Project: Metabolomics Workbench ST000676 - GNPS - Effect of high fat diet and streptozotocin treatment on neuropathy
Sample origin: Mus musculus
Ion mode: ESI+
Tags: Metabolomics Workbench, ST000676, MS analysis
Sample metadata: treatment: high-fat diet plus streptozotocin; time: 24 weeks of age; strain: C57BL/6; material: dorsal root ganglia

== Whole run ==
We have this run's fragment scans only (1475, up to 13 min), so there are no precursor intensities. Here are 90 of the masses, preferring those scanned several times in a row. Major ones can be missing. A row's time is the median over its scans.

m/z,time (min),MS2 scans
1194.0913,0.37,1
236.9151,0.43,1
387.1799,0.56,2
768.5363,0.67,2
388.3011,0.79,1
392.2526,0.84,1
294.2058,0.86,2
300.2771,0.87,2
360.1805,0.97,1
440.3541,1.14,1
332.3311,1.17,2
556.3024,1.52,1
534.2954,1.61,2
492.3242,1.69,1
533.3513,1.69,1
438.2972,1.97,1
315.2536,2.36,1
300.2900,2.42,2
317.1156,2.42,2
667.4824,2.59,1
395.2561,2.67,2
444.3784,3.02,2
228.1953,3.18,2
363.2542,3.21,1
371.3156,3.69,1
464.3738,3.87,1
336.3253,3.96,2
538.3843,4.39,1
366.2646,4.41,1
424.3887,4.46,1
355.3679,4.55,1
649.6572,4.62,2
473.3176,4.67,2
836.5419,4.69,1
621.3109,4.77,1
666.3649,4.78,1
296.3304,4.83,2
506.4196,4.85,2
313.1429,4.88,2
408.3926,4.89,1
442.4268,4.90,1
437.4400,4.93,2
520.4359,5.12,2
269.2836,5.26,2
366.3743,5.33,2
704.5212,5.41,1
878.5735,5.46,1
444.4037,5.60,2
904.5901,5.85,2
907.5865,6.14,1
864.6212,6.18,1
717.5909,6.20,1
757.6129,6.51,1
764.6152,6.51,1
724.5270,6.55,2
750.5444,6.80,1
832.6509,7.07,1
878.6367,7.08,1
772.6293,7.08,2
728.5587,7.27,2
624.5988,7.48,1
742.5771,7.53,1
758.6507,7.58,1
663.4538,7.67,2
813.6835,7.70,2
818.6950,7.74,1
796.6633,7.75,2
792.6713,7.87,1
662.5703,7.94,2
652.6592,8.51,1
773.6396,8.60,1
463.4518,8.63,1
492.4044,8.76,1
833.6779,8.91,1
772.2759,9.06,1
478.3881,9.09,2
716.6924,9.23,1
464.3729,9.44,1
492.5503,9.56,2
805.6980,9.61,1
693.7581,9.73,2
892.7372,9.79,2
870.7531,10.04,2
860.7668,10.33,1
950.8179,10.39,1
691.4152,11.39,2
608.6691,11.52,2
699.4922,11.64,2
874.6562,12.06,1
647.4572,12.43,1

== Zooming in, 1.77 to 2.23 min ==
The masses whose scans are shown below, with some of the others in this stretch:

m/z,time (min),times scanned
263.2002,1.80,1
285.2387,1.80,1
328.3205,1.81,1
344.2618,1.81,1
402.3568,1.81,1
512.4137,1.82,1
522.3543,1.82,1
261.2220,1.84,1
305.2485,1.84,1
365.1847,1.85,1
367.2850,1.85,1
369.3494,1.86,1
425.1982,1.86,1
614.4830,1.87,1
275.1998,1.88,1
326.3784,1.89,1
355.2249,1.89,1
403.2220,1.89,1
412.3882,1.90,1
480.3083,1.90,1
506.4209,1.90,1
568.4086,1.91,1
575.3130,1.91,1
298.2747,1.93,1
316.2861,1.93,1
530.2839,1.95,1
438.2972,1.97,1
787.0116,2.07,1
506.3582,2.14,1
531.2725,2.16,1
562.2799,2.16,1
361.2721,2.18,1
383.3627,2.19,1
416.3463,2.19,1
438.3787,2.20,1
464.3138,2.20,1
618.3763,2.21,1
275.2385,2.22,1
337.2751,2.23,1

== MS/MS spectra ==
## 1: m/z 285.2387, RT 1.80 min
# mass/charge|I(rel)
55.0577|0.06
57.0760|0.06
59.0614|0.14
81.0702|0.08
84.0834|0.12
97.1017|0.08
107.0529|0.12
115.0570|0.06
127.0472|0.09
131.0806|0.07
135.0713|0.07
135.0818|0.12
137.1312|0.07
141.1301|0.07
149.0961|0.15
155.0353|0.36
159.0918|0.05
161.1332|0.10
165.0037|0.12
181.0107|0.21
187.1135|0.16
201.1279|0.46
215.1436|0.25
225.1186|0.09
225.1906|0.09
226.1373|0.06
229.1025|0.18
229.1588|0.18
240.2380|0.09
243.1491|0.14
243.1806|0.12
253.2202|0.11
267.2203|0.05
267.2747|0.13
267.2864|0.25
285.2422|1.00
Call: Fragments with one fitting formula: 81.0702 C6H9+, 59.0614 C2H7N2+.

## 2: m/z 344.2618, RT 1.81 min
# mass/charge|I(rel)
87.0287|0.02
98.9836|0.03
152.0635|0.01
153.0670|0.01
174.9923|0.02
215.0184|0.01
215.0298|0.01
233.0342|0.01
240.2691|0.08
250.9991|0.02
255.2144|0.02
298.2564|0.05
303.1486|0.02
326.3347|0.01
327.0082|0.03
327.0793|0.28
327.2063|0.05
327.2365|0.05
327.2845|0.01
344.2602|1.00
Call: Likely formula C19H37NO2S ([M+H]+, ion C19H38NO2S+).

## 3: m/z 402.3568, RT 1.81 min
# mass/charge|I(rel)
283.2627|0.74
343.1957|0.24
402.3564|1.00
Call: Ion formula probably C23H48NO4+.
Fragment ions:
  283.2627: C18H35O2+
  402.3564: C23H48NO4+ precursor
Possible structures (probability):
  0.11 2-hexadecanoyloxyethyl-bis(2-hydroxyethyl)-methylazanium, CCCCCCCCCCCCCCCC(=O)OCC[N+](C)(CCO)CCO as [M]+
  0.08 2-(2-prop-2-enoxyethoxy)ethyl hexadecanoate, C=CCOCCOCCOC(=O)CCCCCCCCCCCCCCC as [M+NH4]+
  0.04 2-[2-[2-(methylamino)ethoxy]ethoxy]ethyl hexadecanoate, CCCCCCCCCCCCCCCC(=O)OCCOCCOCCNC as [M+H]+
  0.77 not listed

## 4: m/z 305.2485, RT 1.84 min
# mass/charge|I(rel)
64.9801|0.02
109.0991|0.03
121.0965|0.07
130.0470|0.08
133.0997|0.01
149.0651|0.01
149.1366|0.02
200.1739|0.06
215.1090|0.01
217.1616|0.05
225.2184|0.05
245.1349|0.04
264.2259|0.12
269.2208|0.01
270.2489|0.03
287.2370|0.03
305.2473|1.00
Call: Ion formula probably C20H33O2+. The call may need more than this one scan.

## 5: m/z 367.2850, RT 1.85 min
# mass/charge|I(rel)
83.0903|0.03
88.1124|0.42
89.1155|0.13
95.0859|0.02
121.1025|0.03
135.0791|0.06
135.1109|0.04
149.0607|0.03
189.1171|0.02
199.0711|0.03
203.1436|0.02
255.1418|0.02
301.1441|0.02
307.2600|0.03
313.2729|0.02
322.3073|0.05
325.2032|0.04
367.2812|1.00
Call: Fragments with one fitting formula: 95.0859 C7H11+, 88.1124 C5H14N+.

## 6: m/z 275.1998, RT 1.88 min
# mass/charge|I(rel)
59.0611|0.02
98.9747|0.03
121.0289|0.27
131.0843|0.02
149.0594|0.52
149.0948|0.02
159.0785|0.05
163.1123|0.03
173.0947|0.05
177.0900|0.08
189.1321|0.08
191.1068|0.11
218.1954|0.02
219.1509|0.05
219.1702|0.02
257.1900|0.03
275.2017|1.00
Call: Ranked ion formulas (unconfirmed): C18H27O2+, score 0.84. If C18H27O2+: fragment formulas: 257.1900 C18H25O+, 191.1068 C12H15O2+, 163.1123 C11H15O+, 149.0594 C9H9O2+, 121.0289 C7H5O2+.

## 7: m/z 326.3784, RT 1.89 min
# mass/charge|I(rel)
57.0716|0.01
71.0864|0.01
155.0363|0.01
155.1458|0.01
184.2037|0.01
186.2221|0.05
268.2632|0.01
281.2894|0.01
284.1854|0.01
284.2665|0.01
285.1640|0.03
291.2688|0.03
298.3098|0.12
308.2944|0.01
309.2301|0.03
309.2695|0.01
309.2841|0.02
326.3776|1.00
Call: Ion formula probably C22H48N+.

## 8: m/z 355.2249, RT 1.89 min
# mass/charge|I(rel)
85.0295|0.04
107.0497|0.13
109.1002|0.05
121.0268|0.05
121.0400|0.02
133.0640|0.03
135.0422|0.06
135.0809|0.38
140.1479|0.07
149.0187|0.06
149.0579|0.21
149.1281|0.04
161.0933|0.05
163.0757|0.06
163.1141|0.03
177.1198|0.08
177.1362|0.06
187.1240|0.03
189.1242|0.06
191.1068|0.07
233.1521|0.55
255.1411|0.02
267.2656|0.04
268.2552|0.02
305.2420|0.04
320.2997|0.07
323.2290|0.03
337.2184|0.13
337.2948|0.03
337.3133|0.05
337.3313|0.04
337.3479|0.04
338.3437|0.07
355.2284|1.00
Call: Ion formula probably C23H31O3+.

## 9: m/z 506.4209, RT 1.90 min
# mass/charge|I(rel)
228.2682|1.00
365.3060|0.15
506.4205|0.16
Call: Ion formula probably C31H56NO4+. A better scan would help confirm this.
Fragment ions:
  228.2682: C15H34N+
  365.3060: C23H41O3+
  506.4205: C31H56NO4+ precursor

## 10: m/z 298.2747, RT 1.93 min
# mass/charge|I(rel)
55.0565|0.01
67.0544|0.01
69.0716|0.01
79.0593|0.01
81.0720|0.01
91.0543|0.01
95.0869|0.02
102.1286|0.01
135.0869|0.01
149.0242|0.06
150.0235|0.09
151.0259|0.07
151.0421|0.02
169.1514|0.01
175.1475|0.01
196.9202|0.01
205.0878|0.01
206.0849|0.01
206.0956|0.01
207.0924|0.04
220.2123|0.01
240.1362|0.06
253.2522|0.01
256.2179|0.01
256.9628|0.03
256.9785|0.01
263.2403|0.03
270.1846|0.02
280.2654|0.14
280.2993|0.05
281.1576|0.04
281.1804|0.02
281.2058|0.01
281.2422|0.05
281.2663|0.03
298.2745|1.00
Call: Composition C18H36NO2+; not identified further.

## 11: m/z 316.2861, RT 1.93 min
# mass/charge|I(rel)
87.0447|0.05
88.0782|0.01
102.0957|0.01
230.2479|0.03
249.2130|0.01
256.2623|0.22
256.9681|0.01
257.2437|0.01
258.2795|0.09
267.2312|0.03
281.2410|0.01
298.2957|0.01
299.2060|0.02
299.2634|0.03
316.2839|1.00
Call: Ranked ion formulas (unconfirmed): C18H38NO3+, score 0.61. If C18H38NO3+: assigned ions: 267.2312 C17H31O2+, 258.2795 C16H36NO+, 256.2623 C16H34NO+, 230.2479 C14H32NO+, 87.0447 C4H7O2+.

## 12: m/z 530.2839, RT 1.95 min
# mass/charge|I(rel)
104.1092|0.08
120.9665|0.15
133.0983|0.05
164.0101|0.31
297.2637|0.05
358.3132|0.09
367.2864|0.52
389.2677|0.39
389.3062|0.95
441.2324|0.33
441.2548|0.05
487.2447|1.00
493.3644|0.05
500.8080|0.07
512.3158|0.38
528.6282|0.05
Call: Likely formula C24H46NO8P ([M+Na]+, ion C24H46NNaO8P+). Likely class: Glycerophospholipids.
Fragment ions:
  367.2864: C22H39O4+
  389.2677: C22H38NaO4+
  487.2447: C22H41NaO8P+

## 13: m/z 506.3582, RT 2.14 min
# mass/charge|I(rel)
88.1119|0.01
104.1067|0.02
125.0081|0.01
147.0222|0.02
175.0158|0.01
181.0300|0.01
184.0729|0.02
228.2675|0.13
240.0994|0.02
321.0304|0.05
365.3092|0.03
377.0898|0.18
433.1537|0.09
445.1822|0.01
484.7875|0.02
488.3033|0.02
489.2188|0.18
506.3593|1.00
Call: Likely formula C26H52NO6P ([M+H]+, ion C26H53NO6P+).

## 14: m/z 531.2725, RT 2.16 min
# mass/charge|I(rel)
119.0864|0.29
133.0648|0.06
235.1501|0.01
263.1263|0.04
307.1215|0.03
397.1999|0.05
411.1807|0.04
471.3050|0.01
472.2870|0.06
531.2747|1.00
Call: Ion formula probably C33H39O6+. This ion alone may not settle the call.
Fragment ions:
  119.0864: C9H11+
  133.0648: C9H9O+
  397.1999: C24H29O5+
  411.1807: C24H27O6+
  531.2747: C33H39O6+ precursor

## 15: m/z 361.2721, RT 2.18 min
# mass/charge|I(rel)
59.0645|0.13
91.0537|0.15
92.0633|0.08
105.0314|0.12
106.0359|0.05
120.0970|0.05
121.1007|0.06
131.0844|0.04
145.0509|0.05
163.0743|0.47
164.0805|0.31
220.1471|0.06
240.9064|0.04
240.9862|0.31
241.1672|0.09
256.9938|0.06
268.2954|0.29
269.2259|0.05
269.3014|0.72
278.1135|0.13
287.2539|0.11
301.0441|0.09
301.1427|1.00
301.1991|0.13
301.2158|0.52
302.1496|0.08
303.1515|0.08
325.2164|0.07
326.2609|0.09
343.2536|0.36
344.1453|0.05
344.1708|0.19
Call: Fragments with one fitting formula: 121.1007 C9H13+, 91.0537 C7H7+.

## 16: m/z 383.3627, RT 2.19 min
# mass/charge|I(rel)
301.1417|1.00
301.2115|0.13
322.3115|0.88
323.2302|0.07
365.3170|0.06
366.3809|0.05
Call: Ion formula probably C23H47N2O2+.

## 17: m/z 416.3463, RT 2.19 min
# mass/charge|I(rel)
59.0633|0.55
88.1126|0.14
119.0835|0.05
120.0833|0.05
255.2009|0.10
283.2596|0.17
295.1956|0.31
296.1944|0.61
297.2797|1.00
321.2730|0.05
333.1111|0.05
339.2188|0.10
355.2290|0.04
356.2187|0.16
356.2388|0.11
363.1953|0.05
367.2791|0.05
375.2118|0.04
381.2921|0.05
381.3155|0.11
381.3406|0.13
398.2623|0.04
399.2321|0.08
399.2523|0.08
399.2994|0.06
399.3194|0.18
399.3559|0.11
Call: Mass differences fit NH3 to 399.3194. Fragments with one fitting formula: 88.1126 C5H14N+.

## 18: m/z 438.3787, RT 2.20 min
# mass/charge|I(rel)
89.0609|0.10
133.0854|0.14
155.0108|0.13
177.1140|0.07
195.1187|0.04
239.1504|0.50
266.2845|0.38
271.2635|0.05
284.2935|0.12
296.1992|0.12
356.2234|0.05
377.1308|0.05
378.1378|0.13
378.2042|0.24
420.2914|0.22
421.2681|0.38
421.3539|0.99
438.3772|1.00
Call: Likely formula C23H48O6 ([M+NH4]+, ion C23H52NO6+).

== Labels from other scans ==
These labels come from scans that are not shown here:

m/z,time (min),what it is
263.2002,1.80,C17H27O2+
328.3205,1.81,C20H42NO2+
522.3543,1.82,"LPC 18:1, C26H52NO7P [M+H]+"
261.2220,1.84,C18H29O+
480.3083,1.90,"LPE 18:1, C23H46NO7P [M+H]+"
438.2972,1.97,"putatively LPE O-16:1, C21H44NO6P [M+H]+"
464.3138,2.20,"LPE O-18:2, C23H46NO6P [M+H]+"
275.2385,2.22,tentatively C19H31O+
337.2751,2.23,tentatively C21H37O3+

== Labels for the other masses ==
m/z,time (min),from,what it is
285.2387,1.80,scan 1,no label
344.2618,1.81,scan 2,probably C19H37NO2S [M+H]+
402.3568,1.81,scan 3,tentatively C23H48NO4+
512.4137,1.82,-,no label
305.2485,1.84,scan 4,tentatively C20H33O2+
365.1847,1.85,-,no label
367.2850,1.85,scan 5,no label
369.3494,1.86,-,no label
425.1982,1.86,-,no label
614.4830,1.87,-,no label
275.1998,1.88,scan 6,no label
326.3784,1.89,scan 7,tentatively C22H48N+
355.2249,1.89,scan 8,tentatively C23H31O3+
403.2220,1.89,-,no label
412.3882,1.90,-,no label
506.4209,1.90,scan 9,tentatively C31H56NO4+
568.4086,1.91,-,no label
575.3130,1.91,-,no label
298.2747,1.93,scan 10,probably C18H36NO2+
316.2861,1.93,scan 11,no label
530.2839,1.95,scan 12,probably C24H46NO8P [M+Na]+
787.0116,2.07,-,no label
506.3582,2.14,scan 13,probably C26H52NO6P [M+H]+
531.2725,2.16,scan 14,tentatively C33H39O6+
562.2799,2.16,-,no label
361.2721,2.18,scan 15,no label
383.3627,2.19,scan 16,tentatively C23H47N2O2+
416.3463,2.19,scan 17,no label
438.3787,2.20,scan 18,probably C23H48O6 [M+NH4]+
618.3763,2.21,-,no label